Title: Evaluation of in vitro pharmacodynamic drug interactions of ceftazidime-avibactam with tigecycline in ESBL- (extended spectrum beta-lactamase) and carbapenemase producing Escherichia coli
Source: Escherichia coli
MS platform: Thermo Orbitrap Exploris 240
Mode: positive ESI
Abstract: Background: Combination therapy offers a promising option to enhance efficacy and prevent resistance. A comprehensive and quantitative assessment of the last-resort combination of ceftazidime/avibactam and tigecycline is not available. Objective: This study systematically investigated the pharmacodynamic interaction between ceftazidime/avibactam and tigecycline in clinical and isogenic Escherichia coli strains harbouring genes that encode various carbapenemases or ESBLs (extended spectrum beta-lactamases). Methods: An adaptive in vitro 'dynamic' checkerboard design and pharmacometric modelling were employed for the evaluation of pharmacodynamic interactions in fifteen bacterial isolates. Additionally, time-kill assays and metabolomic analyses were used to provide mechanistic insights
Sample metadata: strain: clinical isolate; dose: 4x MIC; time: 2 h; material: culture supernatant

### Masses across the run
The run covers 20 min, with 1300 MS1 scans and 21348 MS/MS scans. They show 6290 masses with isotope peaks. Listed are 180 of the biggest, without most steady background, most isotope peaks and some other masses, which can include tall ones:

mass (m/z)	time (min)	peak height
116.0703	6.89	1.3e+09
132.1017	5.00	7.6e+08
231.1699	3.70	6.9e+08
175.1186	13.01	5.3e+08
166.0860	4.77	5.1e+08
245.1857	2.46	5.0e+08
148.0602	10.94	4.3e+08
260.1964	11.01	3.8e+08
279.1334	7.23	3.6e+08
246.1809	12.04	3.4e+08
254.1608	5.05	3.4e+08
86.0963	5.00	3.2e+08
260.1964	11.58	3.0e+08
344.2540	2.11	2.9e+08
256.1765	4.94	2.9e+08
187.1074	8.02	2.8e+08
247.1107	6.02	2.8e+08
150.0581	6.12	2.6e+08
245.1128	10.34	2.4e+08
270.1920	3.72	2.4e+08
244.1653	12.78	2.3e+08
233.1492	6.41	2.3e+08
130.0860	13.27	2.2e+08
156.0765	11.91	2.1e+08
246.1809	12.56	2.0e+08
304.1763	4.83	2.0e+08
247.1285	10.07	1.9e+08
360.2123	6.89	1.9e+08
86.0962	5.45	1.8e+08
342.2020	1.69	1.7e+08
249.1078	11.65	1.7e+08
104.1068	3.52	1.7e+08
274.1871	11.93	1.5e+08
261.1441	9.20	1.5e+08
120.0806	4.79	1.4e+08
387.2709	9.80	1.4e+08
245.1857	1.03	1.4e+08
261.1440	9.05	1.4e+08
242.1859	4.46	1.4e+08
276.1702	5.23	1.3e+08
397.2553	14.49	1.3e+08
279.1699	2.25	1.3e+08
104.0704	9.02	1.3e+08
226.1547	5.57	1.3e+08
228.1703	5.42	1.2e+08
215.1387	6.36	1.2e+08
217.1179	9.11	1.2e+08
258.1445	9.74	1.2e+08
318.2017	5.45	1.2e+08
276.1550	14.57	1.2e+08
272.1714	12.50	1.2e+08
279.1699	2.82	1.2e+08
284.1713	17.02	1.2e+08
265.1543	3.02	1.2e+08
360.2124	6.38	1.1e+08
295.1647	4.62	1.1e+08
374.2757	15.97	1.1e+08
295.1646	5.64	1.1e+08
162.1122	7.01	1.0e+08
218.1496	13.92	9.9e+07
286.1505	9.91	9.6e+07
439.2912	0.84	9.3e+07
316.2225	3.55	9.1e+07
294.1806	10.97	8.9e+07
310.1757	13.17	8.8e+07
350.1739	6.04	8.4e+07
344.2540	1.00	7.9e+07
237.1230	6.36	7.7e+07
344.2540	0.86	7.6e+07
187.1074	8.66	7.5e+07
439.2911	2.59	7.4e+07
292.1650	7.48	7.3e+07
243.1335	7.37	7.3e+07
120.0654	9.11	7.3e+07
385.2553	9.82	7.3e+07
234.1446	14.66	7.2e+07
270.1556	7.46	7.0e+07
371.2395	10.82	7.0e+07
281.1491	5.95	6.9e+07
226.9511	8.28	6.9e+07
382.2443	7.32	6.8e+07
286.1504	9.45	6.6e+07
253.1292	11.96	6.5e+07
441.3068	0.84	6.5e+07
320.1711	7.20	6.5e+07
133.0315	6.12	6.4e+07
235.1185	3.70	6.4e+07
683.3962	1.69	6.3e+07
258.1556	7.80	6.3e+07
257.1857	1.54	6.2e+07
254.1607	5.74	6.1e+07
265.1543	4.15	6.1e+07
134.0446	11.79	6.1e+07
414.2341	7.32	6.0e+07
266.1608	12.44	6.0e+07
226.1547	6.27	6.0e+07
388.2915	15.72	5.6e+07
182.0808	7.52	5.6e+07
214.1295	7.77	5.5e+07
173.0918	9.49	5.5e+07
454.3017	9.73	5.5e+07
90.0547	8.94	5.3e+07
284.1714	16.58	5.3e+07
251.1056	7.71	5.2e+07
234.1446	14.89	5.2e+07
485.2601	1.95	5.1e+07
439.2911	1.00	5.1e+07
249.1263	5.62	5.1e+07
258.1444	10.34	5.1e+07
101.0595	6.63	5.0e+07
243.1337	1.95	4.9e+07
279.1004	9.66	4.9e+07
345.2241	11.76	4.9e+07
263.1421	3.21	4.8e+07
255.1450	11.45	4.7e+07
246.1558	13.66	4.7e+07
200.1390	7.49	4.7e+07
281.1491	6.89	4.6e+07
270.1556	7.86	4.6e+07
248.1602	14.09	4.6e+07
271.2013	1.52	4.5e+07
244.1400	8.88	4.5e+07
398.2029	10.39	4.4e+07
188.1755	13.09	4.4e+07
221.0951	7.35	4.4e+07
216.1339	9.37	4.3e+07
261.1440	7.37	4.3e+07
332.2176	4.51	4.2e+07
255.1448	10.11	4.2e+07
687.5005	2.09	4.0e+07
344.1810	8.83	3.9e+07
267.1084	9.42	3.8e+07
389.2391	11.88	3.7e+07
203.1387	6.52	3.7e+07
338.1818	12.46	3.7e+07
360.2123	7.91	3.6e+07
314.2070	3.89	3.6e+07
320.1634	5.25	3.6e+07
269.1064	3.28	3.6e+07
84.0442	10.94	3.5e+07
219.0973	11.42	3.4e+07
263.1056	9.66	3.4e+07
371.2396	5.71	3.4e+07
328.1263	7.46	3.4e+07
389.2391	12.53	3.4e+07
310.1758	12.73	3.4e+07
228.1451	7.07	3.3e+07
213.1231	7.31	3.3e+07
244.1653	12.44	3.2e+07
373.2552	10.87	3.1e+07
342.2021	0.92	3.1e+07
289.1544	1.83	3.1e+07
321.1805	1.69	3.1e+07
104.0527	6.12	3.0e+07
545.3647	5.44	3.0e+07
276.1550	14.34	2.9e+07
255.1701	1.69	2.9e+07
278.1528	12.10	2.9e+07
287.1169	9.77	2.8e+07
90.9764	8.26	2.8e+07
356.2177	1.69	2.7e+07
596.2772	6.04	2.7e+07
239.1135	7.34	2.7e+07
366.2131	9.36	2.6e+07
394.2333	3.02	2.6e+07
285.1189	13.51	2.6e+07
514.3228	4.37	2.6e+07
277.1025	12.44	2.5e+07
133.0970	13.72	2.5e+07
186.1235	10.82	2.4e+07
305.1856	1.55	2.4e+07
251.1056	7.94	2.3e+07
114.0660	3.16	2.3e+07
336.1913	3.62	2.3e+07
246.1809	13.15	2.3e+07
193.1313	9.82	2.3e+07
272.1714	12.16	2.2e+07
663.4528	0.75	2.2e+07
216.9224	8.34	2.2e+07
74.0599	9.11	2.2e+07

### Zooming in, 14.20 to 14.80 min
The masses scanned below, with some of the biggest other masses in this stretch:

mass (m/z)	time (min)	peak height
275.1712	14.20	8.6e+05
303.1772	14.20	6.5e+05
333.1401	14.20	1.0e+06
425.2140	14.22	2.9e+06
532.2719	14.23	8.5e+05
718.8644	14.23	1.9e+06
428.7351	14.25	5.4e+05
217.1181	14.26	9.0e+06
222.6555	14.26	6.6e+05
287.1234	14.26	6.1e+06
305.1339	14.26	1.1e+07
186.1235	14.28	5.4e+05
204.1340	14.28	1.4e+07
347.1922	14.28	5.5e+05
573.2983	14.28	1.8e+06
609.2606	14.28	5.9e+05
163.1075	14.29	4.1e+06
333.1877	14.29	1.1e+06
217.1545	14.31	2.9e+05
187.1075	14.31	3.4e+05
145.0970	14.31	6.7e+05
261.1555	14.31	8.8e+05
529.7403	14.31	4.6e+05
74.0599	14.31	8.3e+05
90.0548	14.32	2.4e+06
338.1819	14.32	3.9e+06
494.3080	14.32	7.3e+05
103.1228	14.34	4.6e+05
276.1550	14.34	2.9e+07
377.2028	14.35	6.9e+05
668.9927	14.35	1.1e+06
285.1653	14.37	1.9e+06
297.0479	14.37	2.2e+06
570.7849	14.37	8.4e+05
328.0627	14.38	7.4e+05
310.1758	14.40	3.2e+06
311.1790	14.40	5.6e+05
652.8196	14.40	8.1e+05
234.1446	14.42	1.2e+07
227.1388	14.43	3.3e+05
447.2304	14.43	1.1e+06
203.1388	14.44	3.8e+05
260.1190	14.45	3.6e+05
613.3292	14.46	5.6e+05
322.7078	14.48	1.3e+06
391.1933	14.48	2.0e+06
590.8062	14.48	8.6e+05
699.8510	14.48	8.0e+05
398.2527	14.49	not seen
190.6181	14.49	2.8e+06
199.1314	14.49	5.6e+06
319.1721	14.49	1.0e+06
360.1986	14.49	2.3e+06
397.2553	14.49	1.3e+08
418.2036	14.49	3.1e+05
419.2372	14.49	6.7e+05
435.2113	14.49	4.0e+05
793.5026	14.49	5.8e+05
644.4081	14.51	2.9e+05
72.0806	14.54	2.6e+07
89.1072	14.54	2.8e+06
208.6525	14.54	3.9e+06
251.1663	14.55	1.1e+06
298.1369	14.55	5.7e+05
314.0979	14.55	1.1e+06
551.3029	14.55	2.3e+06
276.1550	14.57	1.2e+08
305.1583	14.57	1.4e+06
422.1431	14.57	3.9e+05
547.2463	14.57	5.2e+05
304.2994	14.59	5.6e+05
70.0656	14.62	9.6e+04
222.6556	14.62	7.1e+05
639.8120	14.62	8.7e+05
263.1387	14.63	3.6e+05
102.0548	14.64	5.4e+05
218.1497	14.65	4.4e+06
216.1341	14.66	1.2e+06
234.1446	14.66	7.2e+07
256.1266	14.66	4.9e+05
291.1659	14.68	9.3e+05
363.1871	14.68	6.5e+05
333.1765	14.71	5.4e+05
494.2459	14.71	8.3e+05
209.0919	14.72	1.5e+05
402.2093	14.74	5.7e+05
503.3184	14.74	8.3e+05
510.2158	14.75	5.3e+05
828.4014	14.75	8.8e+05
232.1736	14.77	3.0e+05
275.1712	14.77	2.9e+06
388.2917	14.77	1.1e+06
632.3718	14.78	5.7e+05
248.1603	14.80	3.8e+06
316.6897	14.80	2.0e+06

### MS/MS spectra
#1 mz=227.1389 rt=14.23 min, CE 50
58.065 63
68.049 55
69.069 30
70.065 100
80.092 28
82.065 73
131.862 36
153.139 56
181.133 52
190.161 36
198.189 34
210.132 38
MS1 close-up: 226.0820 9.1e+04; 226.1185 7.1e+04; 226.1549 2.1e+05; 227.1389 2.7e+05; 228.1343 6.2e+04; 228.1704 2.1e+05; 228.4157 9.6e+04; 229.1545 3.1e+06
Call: C11H19N2O3+; most likely C11H18N2O3 as [M+H]+. No structure assigned. (p = 0.87). Likely class: Carboxylic acids and derivatives.
Peak assignments:
181.133 C10H17N2O+ (loss of CH2O2)
153.139 C9H17N2+ (loss of C2H2O3)
82.065 C5H8N+ (loss of C6H11NO3)
70.065 C4H8N+ (loss of C7H11NO3)
69.069 C5H9+ (loss of C6H10N2O3)
68.049 C4H6N+ (loss of C7H13NO3)
58.065 C3H8N+ (loss of C8H11NO3)

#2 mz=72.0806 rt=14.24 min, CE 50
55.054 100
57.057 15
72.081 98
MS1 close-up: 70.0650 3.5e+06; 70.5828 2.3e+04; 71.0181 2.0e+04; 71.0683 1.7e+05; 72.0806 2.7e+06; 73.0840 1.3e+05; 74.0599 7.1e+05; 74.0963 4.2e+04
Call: Ion formula C4H10N+; adduct and structure open. Possibly formed in the source. (p = 1.00).
Peak assignments:
72.081 C4H10N+ (precursor)
55.054 C4H7+ (loss of NH3)

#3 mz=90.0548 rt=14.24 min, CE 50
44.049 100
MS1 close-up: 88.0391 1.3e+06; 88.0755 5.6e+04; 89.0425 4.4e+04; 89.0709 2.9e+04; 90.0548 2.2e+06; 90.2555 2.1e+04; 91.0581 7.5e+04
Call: Ion formula C3H8NO2+; adduct and structure open. A better scan would help confirm this. (p = 0.98).
Peak assignments:
44.049 C2H6N+ (loss of CH2O2)
Chance of each structure for C3H7NO2 [M+H]+:
Alanine, CC(N)C(=O)O: 0.10
Sarcosine, CNCC(=O)O: 0.05
beta-Alanine, NCCC(=O)O: 0.04
Methylglycinate, COC(=O)CN: 0.03
none of these: 0.78

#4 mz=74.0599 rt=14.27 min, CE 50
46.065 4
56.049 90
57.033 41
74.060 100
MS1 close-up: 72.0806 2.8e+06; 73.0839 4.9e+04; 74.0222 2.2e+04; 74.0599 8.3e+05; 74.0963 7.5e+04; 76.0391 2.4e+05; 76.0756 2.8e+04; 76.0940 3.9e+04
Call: Ion formula C3H8NO+; adduct and structure open. Possibly formed in the source. (p = 1.00).
Peak assignments:
74.060 C3H8NO+ (precursor)
57.033 C3H5O+ (loss of NH3)
56.049 C3H6N+ (loss of H2O)
46.065 C2H8N+ (loss of CO)

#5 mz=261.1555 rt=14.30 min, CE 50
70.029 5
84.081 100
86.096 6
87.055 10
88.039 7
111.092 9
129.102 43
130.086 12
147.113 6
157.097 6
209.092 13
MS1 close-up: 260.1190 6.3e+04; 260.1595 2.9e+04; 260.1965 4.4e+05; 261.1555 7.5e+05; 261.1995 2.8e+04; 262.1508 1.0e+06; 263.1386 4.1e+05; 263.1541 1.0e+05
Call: Tentatively Asparaginyl-Lysine, NCCCCC(NC(=O)C(N)CC(N)=O)C(=O)O or a related isomer (C10H20N4O4, [M+H]+). (p = 0.66). Likely class: Carboxylic acids and derivatives.
Peak assignments:
157.097 C7H13N2O2+ (loss of C3H8N2O2)
147.113 C6H15N2O2+ (loss of C4H6N2O2)
130.086 C6H12NO2+ (loss of C4H9N3O2)
129.102 C6H13N2O+ (loss of C4H8N2O3)
111.092 C6H11N2+ (loss of C4H10N2O4)
88.039 C3H6NO2+ (loss of C7H15N3O2)
87.055 C3H7N2O+ (loss of C7H14N2O3)
86.096 C5H12N+ (loss of C5H9N3O4)
84.081 C5H10N+ (loss of C5H11N3O4)
70.029 C3H4NO+ (loss of C7H17N3O3)

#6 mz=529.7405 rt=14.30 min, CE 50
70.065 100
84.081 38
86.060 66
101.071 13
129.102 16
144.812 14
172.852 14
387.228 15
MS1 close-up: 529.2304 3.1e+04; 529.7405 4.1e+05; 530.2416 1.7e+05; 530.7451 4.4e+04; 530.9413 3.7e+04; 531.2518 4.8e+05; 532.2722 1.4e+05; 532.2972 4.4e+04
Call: Low-mass fragments fit 129.102 C6H13N2O+, 101.071 C4H9N2O+, 86.060 C4H8NO+, 84.081 C5H10N+, 70.065 C4H8N+. Often a marker: 84.081 (lysine or pipecolate immonium), 70.065 (proline immonium); isomers are possible.

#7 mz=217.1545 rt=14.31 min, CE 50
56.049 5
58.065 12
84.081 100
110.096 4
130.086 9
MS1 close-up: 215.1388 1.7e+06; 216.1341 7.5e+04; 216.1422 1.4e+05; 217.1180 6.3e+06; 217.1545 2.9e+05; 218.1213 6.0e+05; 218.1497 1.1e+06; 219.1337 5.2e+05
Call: [M+H]+ of C10H20N2O3; best candidate, uncertain: N2-acetyl,N6,N6-dimethyllysine, CC(=O)NC(CCCCN(C)C)C(=O)O. (p = 0.67) Likely class: Carboxylic acids and derivatives. The spectrum may be mixed.
Peak assignments:
130.086 C6H12NO2+ (loss of C4H9NO)
110.096 C7H12N+ (loss of C3H9NO3)
84.081 C5H10N+ (loss of C5H11NO3)
58.065 C3H8N+ (loss of C7H13NO3)
56.049 C3H6N+ (loss of C7H15NO3)
Chance of each structure for C10H20N2O3 [M+H]+:
N2-acetyl,N6,N6-dimethyllysine, CC(=O)NC(CCCCN(C)C)C(=O)O: 0.67
none of these: 0.33

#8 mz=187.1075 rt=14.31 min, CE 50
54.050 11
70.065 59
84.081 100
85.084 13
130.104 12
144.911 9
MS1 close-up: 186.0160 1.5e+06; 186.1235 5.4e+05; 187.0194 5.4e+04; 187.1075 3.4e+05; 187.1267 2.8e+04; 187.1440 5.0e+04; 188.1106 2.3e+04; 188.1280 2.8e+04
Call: C8H15N2O3+; most likely C8H14N2O3 as [M+H]+. No structure assigned. (p = 0.83).
Peak assignments:
84.081 C5H10N+ (loss of C3H5NO3)
70.065 C4H8N+ (loss of C4H7NO3)

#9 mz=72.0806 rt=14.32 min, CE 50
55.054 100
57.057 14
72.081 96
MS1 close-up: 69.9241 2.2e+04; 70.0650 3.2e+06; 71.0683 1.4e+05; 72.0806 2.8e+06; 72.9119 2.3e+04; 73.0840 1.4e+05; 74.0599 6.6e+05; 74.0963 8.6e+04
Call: Ion formula C4H10N+; adduct and structure open. Possibly formed in the source. (p = 1.00).
Peak assignments:
72.081 C4H10N+ (precursor)
55.054 C4H7+ (loss of NH3)

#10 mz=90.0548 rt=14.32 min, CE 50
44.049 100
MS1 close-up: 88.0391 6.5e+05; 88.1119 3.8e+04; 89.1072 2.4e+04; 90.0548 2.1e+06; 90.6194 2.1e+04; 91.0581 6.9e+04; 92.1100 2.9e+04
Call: [M+H]+ of C3H7NO2; best candidate, uncertain: Alanine, CC(N)C(=O)O. (p = 0.51). Likely class: Carboxylic acids and derivatives.
Peak assignments:
44.049 C2H6N+ (loss of CH2O2)
Chance of each structure for C3H7NO2 [M+H]+:
Alanine, CC(N)C(=O)O: 0.51
Sarcosine, CNCC(=O)O: 0.13
none of these: 0.36

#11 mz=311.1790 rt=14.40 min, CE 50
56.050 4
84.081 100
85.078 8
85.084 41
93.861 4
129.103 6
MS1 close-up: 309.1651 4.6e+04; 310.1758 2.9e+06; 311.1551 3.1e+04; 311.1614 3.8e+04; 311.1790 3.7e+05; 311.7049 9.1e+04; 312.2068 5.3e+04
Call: C15H24N3O4+; most likely C15H23N3O4 as [M+H]+. No structure assigned. What was isolated is the M+1 isotope of that ion. (p = 0.73)

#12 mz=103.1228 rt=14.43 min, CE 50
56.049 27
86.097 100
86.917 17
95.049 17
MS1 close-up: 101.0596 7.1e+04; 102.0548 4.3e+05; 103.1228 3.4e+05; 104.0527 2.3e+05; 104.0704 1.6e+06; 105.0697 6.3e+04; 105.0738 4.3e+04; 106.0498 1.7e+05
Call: C5H15N2+; most likely C5H14N2 as [M+H]+. No structure assigned. (p = 0.84). Likely class: Organonitrogen compounds.
Peak assignments:
86.097 C5H12N+ (loss of NH3)
56.049 C3H6N+
Chance of each structure for C5H14N2 [M+H]+:
Cadaverine, NCCCCCN: 0.12
Dimethylaminopropylamine, CN(C)CCCN: 0.09
none of these: 0.79

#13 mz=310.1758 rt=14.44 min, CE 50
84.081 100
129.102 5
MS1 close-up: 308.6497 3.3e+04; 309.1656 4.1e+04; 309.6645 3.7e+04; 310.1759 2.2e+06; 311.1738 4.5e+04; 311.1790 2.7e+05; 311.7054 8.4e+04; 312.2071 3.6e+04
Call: Tentatively H-Lys-Tyr-OH, NCCCCC(N)C(=O)NC(Cc1ccc(O)cc1)C(=O)O or a related isomer (C15H23N3O4, [M+H]+). (p = 0.53). Likely class: Carboxylic acids and derivatives.
Peak assignments:
129.102 C6H13N2O+ (loss of C9H11NO3)
84.081 C5H10N+
Chance of each structure for C15H23N3O4 [M+H]+:
H-Lys-Tyr-OH, NCCCCC(N)C(=O)NC(Cc1ccc(O)cc1)C(=O)O: 0.35
tyrosyllysine, NCCCCC(NC(=O)C(N)Cc1ccc(O)cc1)C(=O)O: 0.07
none of these: 0.58

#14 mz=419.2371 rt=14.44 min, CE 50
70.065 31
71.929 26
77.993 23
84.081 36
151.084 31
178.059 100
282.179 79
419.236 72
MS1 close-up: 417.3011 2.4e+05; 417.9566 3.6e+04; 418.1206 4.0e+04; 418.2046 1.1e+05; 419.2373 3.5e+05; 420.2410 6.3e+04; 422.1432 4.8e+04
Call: C18H32N6NaO4+; most likely C18H32N6O4 as [M+Na]+. No structure assigned. (p = 0.95). Likely class: Polypeptides.
Peak assignments:
419.236 C18H32N6NaO4+ (precursor)
282.179 C12H25N3NaO3+ (loss of C6H7N3O)
178.059 C6H9N3NaO2+
151.084 C6H12N2NaO+
84.081 C5H10N+
70.065 C4H8N+
Chance of each structure for C18H32N6O4 [M+Na]+:
CCC(C)C(NC(=O)C(N)CCCCN)C(=O)NC(Cc1cnc[nH]1)C(=O)O: 0.07
CC(C)CC(N)C(=O)NC(CCCCN)C(=O)NC(Cc1cnc[nH]1)C(=O)O: 0.04
CC(C)CC(NC(=O)C(N)CCCCN)C(=O)NC(Cc1cnc[nH]1)C(=O)O: 0.03
none of these: 0.86

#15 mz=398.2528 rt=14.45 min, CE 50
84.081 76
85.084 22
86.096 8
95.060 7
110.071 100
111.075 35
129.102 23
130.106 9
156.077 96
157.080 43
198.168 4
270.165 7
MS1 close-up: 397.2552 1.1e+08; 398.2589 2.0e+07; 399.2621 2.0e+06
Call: Low-mass fragments fit 156.077 C6H10N3O2+, 129.102 C6H13N2O+, 110.071 C5H8N3+, 95.060 C5H7N2+, 86.096 C5H12N+, 84.081 C5H10N+. Often a marker: 110.071 (histidine immonium), 84.081 (lysine or pipecolate immonium); isomers are possible.

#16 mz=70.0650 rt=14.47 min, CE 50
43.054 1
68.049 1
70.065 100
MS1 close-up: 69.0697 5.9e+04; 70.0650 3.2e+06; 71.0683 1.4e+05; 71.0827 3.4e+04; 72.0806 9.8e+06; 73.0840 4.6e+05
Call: Ion formula C4H8N+; adduct and structure open. (p = 0.99).
Peak assignments:
70.065 C4H8N+ (precursor)
43.054 C3H7+ (loss of HCN)

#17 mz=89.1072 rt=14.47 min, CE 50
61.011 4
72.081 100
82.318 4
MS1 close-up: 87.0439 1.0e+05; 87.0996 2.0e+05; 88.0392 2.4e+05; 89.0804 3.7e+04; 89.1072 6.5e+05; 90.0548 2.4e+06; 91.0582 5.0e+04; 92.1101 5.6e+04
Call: C4H13N2+; most likely C4H12N2 as [M+H]+. No structure assigned. (p = 0.89). Likely class: Organonitrogen compounds.
Peak assignments:
72.081 C4H10N+ (loss of NH3)
Chance of each structure for C4H12N2 [M+H]+:
Putrescine, NCCCCN: 0.37
1,1-Dimethylethylenediamine, CN(C)CCN: 0.04
none of these: 0.59

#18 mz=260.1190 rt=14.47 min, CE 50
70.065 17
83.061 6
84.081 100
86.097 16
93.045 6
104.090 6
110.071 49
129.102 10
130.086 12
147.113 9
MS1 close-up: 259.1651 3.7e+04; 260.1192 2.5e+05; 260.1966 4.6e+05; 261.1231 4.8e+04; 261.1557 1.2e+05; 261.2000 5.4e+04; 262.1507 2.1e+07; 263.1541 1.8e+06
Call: Low-mass fragments fit 147.113 C6H15N2O2+, 129.102 C6H13N2O+, 110.071 C5H8N3+, 93.045 C5H5N2+, 83.061 C4H7N2+, 70.065 C4H8N+. Often a marker: 110.071 (histidine immonium), 70.065 (proline immonium); isomers are possible. The spectrum may be mixed.

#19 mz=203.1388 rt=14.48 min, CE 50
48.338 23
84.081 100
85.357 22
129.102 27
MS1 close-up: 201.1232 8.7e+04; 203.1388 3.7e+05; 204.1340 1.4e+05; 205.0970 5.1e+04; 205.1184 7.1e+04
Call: Ion formula C9H19N2O3+; adduct and structure open. A better scan would help confirm this. (p = 0.97).
Peak assignments:
129.102 C6H13N2O+ (loss of C3H6O2)
84.081 C5H10N+ (loss of C4H9NO3)

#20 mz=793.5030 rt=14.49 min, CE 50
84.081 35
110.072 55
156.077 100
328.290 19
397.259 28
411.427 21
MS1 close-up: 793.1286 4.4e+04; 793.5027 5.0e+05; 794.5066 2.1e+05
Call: Comes out with scan 14, and the two masses fit one molecule, C18H32N6O4, as [M+Na]+ there and [2M+H]+ here. So this ion is probably C36H65N12O8+.
Peak assignments:
156.077 C6H10N3O2+
110.072 C5H8N3+
84.081 C5H10N+

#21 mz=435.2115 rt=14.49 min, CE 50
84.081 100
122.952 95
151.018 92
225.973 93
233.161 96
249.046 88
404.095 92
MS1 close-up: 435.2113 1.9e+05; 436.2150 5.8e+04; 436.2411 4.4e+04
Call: Comes out with scan 14, and the two masses fit one molecule, C18H32N6O4, as [M+Na]+ there and [M+K]+ here. The ion is then C18H32KN6O4+.

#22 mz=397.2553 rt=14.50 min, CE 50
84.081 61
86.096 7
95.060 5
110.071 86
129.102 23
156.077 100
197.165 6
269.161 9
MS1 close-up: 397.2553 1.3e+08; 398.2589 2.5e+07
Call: Elutes with scan 14, and together they fit one molecule, C18H32N6O4, as [M+Na]+ there and [M+H]+ here. Tentatively CC(C)CC(NC(=O)C(Cc1cnc[nH]1)NC(=O)C(N)CCCCN)C(=O)O or a related isomer (C18H32N6O4, [M+H]+). (p = 0.53). Likely class: Polypeptides.
Peak assignments:
269.161 C12H21N4O3+ (loss of C6H12N2O)
197.165 C11H21N2O+
156.077 C6H10N3O2+
129.102 C6H13N2O+
110.071 C5H8N3+
95.060 C5H7N2+
86.096 C5H12N+
84.081 C5H10N+

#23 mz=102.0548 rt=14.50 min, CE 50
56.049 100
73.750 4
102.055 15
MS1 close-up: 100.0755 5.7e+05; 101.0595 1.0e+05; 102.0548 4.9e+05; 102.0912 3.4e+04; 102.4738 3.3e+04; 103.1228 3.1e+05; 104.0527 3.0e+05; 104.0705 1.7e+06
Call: Ion formula C4H8NO2+; adduct and structure open. A better scan would help confirm this. (p = 0.98).
Peak assignments:
102.055 C4H8NO2+ (precursor)
56.049 C3H6N+ (loss of CH2O2)
Chance of each structure for C4H7NO2 [M+H]+:
2-hydroxybut-3-enamide, C=CC(O)C(N)=O: 0.25
3-amino-2-methylacrylic acid, CC(=CN)C(=O)O: 0.04
azetidin-2-yl formate, O=COC1CCN1: 0.04
none of these: 0.67

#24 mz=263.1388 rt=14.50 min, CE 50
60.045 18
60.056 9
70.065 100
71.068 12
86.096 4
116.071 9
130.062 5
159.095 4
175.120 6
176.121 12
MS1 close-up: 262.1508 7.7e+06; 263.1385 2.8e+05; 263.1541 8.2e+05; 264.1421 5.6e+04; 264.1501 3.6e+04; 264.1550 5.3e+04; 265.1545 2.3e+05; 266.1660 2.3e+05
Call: C14H19N2O3+; most likely C14H18N2O3 as [M+H]+. No structure assigned. A better scan would help confirm this. (p = 0.91) The spectrum may be mixed.
Peak assignments:
116.071 C5H10NO2+ (loss of C9H9NO)
86.096 C5H12N+ (loss of C9H7NO3)
70.065 C4H8N+ (loss of C10H11NO3)
60.045 C2H6NO+
Chance of each structure for C14H18N2O3 [M+H]+:
Prolylyphenylalanine, O=C(O)C(Cc1ccccc1)NC(=O)C1CCCN1: 0.29
none of these: 0.71

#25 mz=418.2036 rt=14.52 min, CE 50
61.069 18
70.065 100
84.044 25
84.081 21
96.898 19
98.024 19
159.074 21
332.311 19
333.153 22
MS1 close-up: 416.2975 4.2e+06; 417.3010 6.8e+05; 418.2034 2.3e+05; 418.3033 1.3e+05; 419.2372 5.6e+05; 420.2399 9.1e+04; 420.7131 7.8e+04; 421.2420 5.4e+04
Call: Low-mass fragments fit 98.024 C4H4NO2+, 84.081 C5H10N+, 84.044 C4H6NO+, 70.065 C4H8N+. Often a marker: 84.081 (lysine or pipecolate immonium), 84.044 (glutamate or glutamine fragment), 70.065 (proline immonium); isomers are possible.

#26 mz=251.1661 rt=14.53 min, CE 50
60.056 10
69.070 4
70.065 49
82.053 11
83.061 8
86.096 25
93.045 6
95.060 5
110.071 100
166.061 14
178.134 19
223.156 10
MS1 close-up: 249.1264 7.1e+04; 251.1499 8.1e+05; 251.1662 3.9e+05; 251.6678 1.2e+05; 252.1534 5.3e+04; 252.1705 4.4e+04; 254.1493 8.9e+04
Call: Unknown. The spectrum may be mixed.

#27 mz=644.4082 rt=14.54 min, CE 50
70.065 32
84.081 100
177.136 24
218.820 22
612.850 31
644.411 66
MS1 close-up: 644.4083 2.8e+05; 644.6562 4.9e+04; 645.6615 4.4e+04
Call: Low-mass fragments fit 84.081 C5H10N+, 70.065 C4H8N+. Often a marker: 84.081 (lysine or pipecolate immonium), 70.065 (proline immonium); isomers are possible.

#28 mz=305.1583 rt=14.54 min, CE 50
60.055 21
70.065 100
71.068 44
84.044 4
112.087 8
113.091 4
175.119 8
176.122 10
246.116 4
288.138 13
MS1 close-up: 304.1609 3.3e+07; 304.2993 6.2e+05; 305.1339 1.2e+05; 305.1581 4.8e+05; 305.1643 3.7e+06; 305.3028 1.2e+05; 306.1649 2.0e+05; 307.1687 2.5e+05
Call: Low-mass fragments fit 112.087 C5H10N3+, 70.065 C4H8N+. Often a marker: 70.065 (proline immonium); isomers are possible. The spectrum may be mixed.

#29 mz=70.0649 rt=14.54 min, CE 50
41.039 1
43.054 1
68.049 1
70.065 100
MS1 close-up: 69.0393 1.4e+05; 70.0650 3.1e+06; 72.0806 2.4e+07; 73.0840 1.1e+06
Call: Ion formula C4H8N+; adduct and structure open. (p = 0.99).
Peak assignments:
70.065 C4H8N+ (precursor)
43.054 C3H7+ (loss of HCN)
41.039 C3H5+ (loss of CH3N)

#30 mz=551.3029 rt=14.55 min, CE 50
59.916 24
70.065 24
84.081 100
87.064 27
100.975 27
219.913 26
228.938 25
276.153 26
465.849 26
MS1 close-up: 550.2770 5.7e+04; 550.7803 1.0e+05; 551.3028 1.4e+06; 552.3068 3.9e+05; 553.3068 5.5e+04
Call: Ion formula probably C22H43N6O10+. Another ion of the same compound would help confirm this.

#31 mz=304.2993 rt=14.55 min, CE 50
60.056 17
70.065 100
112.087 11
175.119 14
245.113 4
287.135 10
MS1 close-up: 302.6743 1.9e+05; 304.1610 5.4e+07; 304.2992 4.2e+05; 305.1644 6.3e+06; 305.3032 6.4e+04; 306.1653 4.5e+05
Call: Tentatively Benzododecinium, CCCCCCCCCCCC[N+](C)(C)Cc1ccccc1 or a related isomer (C21H38N, [M]+). (p = 0.68) The spectrum may be mixed.
Peak assignments:
70.065 C4H8N+

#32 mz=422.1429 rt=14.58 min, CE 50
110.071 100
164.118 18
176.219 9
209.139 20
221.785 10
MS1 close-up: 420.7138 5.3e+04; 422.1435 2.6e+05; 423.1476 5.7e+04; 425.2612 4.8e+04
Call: C14H25N5O8P+; most likely C14H24N5O8P as [M+H]+. No structure assigned. (p = 0.89). Likely class: Carboxylic acids and derivatives. A better scan would help confirm this.
Peak assignments:
164.118 C9H14N3+
110.071 C5H8N3+
Chance of each structure for C14H24N5O8P [M+H]+:
CC(C)C(NC(=O)C(N)Cc1cnc[nH]1)C(=O)NC(COP(=O)(O)O)C(=O)O (in silico): 0.18
none of these: 0.82

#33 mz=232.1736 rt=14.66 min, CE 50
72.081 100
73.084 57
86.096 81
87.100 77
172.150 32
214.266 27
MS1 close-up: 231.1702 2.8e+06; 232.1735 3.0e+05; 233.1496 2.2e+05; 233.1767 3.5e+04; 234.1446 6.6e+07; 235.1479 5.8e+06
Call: Ion formula C11H23N2O3+; adduct and structure open. What was isolated is the M+1 isotope of that ion.

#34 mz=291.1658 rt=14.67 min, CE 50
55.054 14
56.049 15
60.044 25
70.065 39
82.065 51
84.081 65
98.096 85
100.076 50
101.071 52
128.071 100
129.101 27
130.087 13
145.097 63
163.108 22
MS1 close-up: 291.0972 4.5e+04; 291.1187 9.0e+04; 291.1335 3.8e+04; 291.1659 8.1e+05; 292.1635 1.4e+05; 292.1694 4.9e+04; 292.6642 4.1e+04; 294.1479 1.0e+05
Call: C11H23N4O5+; most likely C11H22N4O5 as [M+H]+. No structure assigned. (p = 0.80). Likely class: Carboxylic acids and derivatives.
Peak assignments:
163.108 C6H15N2O3+ (loss of C5H8N2O2)
145.097 C6H13N2O2+ (loss of C5H10N2O3)
130.087 C6H12NO2+ (loss of C5H11N3O3)
129.101 C6H13N2O+ (loss of C5H10N2O4)
128.071 C6H10NO2+ (loss of C5H13N3O3)
101.071 C4H9N2O+ (loss of C7H14N2O4)
100.076 C5H10NO+ (loss of C6H13N3O4)
98.096 C6H12N+ (loss of C5H11N3O5)
84.081 C5H10N+
82.065 C5H8N+
70.065 C4H8N+
60.044 C2H6NO+
56.049 C3H6N+
55.054 C4H7+

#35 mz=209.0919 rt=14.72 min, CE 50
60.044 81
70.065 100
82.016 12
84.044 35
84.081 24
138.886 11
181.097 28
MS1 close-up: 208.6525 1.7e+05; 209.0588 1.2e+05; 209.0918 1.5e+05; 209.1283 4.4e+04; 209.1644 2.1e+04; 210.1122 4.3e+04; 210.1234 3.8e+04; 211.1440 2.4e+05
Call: Ion formula probably C10H13N2O3+. (p = 0.85) The spectrum may be mixed.
Peak assignments:
181.097 C9H13N2O2+ (loss of CO)
84.081 C5H10N+ (loss of C5H3NO3)
84.044 C4H6NO+ (loss of C6H7NO2)
82.016 C3H2N2O+•
70.065 C4H8N+ (loss of C6H5NO3)
60.044 C2H6NO+ (loss of C8H7NO2)
Chance of each structure for C10H14N2O4 [M+H-H2O]+:
PyroGlu-Pro, O=C1CCC(C(=O)N2CCCC2C(=O)O)N1: 0.20
none of these: 0.80

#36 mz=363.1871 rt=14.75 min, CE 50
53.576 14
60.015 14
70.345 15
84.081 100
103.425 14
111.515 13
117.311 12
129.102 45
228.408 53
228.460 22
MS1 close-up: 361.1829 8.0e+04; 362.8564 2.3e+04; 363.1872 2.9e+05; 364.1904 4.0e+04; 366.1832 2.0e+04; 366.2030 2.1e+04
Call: Ion formula probably C14H27N4O7+. Some main peaks are unassigned, so the spectrum may be mixed.

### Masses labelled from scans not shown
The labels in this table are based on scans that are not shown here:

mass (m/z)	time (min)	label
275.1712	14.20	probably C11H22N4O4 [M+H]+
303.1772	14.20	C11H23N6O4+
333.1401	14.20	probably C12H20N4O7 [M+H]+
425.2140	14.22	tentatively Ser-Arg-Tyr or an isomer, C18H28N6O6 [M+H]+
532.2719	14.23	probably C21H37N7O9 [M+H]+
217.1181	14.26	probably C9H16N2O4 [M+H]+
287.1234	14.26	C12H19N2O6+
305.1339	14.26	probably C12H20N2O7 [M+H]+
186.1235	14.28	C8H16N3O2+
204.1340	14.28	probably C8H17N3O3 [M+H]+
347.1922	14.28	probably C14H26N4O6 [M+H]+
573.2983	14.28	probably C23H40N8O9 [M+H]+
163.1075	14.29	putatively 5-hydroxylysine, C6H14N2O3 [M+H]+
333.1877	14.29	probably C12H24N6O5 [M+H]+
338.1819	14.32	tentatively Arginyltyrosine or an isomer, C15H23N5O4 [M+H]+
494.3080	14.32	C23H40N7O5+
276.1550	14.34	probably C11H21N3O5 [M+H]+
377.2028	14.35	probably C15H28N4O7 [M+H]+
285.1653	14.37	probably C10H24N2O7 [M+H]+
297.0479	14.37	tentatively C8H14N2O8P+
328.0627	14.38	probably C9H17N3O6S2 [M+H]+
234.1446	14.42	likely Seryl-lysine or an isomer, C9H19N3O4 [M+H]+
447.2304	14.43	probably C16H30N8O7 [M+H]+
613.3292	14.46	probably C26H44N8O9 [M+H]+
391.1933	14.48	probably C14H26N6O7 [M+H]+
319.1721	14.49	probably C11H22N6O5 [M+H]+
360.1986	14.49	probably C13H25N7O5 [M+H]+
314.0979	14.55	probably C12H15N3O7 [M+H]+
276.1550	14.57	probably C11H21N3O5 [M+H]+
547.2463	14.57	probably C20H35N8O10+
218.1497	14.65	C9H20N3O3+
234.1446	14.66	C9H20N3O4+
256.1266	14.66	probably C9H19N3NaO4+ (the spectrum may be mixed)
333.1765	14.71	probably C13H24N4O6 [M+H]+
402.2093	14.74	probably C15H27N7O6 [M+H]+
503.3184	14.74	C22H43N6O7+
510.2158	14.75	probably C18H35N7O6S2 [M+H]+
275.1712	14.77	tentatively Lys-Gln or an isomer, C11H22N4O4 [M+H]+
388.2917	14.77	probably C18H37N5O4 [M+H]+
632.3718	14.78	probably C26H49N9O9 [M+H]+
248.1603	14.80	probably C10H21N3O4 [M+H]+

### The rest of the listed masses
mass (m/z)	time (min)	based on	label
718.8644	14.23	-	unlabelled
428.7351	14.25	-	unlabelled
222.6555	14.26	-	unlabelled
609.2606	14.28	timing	probably [2M+H]+ of the molecule that gives 305.1339 (C12H20N2O7)
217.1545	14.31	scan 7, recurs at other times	tentatively N2-acetyl,N6,N6-dimethyllysine, C10H20N2O3 [M+H]+ (the spectrum may be mixed) (perhaps background, or a peak's tail)
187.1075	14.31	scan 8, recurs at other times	probably C8H14N2O3 [M+H]+ (perhaps background, or a peak's tail)
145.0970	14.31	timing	probably [M+H-H2O]+ of the molecule that gives 163.1075 (putatively 5-hydroxylysine)
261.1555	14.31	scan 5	tentatively Asparaginyl-Lysine or an isomer, C10H20N4O4 [M+H]+
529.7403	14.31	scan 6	unlabelled
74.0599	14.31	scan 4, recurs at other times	C3H8NO+ (perhaps background, or a peak's tail)
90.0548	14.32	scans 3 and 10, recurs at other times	tentatively Alanine, C3H7NO2 [M+H]+ (perhaps background, or a peak's tail)
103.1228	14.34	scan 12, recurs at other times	probably C5H14N2 [M+H]+ (perhaps background, or a peak's tail)
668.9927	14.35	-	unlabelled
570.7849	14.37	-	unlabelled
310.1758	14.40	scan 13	tentatively H-Lys-Tyr-OH or an isomer, C15H23N3O4 [M+H]+
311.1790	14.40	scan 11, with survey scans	probably an isotope peak of 310.1758
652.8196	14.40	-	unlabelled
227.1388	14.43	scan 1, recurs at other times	probably C11H18N2O3 [M+H]+ (perhaps background, or a peak's tail)
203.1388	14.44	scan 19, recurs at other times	probably C9H19N2O3+ (perhaps background, or a peak's tail)
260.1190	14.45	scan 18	unlabelled
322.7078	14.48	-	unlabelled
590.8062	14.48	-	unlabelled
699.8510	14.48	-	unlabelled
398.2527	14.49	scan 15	unlabelled
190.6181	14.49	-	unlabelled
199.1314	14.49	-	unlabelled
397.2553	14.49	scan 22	tentatively CC(C)CC(NC(=O)C(Cc1cnc[nH]1)NC(=O)C(N)CCCCN)C(=O)O or an isomer, C18H32N6O4 [M+H]+
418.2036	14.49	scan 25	unlabelled
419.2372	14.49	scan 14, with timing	probably [M+Na]+ of the molecule that gives 397.2553 (C18H32N6O4)
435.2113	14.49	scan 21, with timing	probably [M+K]+ of the molecule that gives 397.2553 (C18H32N6O4)
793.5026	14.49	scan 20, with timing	probably [2M+H]+ of the molecule that gives 397.2553 (C18H32N6O4)
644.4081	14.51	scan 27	unlabelled
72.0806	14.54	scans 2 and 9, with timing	probably [M+H-NH3]+ of the molecule that gives 89.1072 (C4H12N2)
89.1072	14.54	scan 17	probably C4H12N2 [M+H]+
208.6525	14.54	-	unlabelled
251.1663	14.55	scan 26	unlabelled
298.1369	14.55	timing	probably [M+Na]+ of the molecule that gives 276.1550 (C11H21N3O5)
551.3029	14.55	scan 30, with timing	probably [2M+H]+ of the molecule that gives 276.1550 (C11H21N3O5)
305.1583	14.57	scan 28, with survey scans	probably an isotope peak of 304.1611
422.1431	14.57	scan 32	probably C14H24N5O8P [M+H]+
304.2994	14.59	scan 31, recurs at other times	tentatively Benzododecinium or an isomer, C21H38N [M]+ (the spectrum may be mixed), usually a lab contaminant (perhaps background, or a peak's tail)
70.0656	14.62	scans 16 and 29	C4H8N+
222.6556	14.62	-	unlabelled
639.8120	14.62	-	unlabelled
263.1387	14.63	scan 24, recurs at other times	probably C14H18N2O3 [M+H]+ (the spectrum may be mixed) (perhaps background, or a peak's tail)
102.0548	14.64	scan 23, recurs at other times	probably C4H8NO2+ (perhaps background, or a peak's tail)
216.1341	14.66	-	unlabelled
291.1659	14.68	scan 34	probably C11H22N4O5 [M+H]+
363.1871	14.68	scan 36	tentatively C14H27N4O7+ (the spectrum may be mixed)
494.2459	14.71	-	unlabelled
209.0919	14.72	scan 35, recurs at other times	tentatively C10H13N2O3+ (the spectrum may be mixed) (perhaps background, or a peak's tail)
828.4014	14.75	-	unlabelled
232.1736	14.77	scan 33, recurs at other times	perhaps an isotope peak of C11H23N2O3+ (perhaps background, or a peak's tail)
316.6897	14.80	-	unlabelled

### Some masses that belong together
- At 14.26 min, 2 masses probably come from one molecule, C12H20N2O7: 305.1339 [M+H]+ and 609.2606 [2M+H]+.
- At 14.29 min, 2 masses probably come from one molecule, putatively 5-hydroxylysine (C6H14N2O3): 163.1075 [M+H]+ and 145.0970 [M+H-H2O]+.
- At 14.49 min, 4 masses probably come from one molecule, tentatively CC(C)CC(NC(=O)C(Cc1cnc[nH]1)NC(=O)C(N)CCCCN)C(=O)O or an isomer (C18H32N6O4): 397.2553 [M+H]+, 419.2372 [M+Na]+, 435.2113 [M+K]+ and 793.5026 [2M+H]+.
- At 14.54 min, 2 masses probably come from one molecule, C4H12N2: 89.1072 [M+H]+ and 72.0806 [M+H-NH3]+.
- At 14.57 min, 3 masses probably come from one molecule, C11H21N3O5: 276.1550 [M+H]+, 298.1369 [M+Na]+ and 551.3029 [2M+H]+.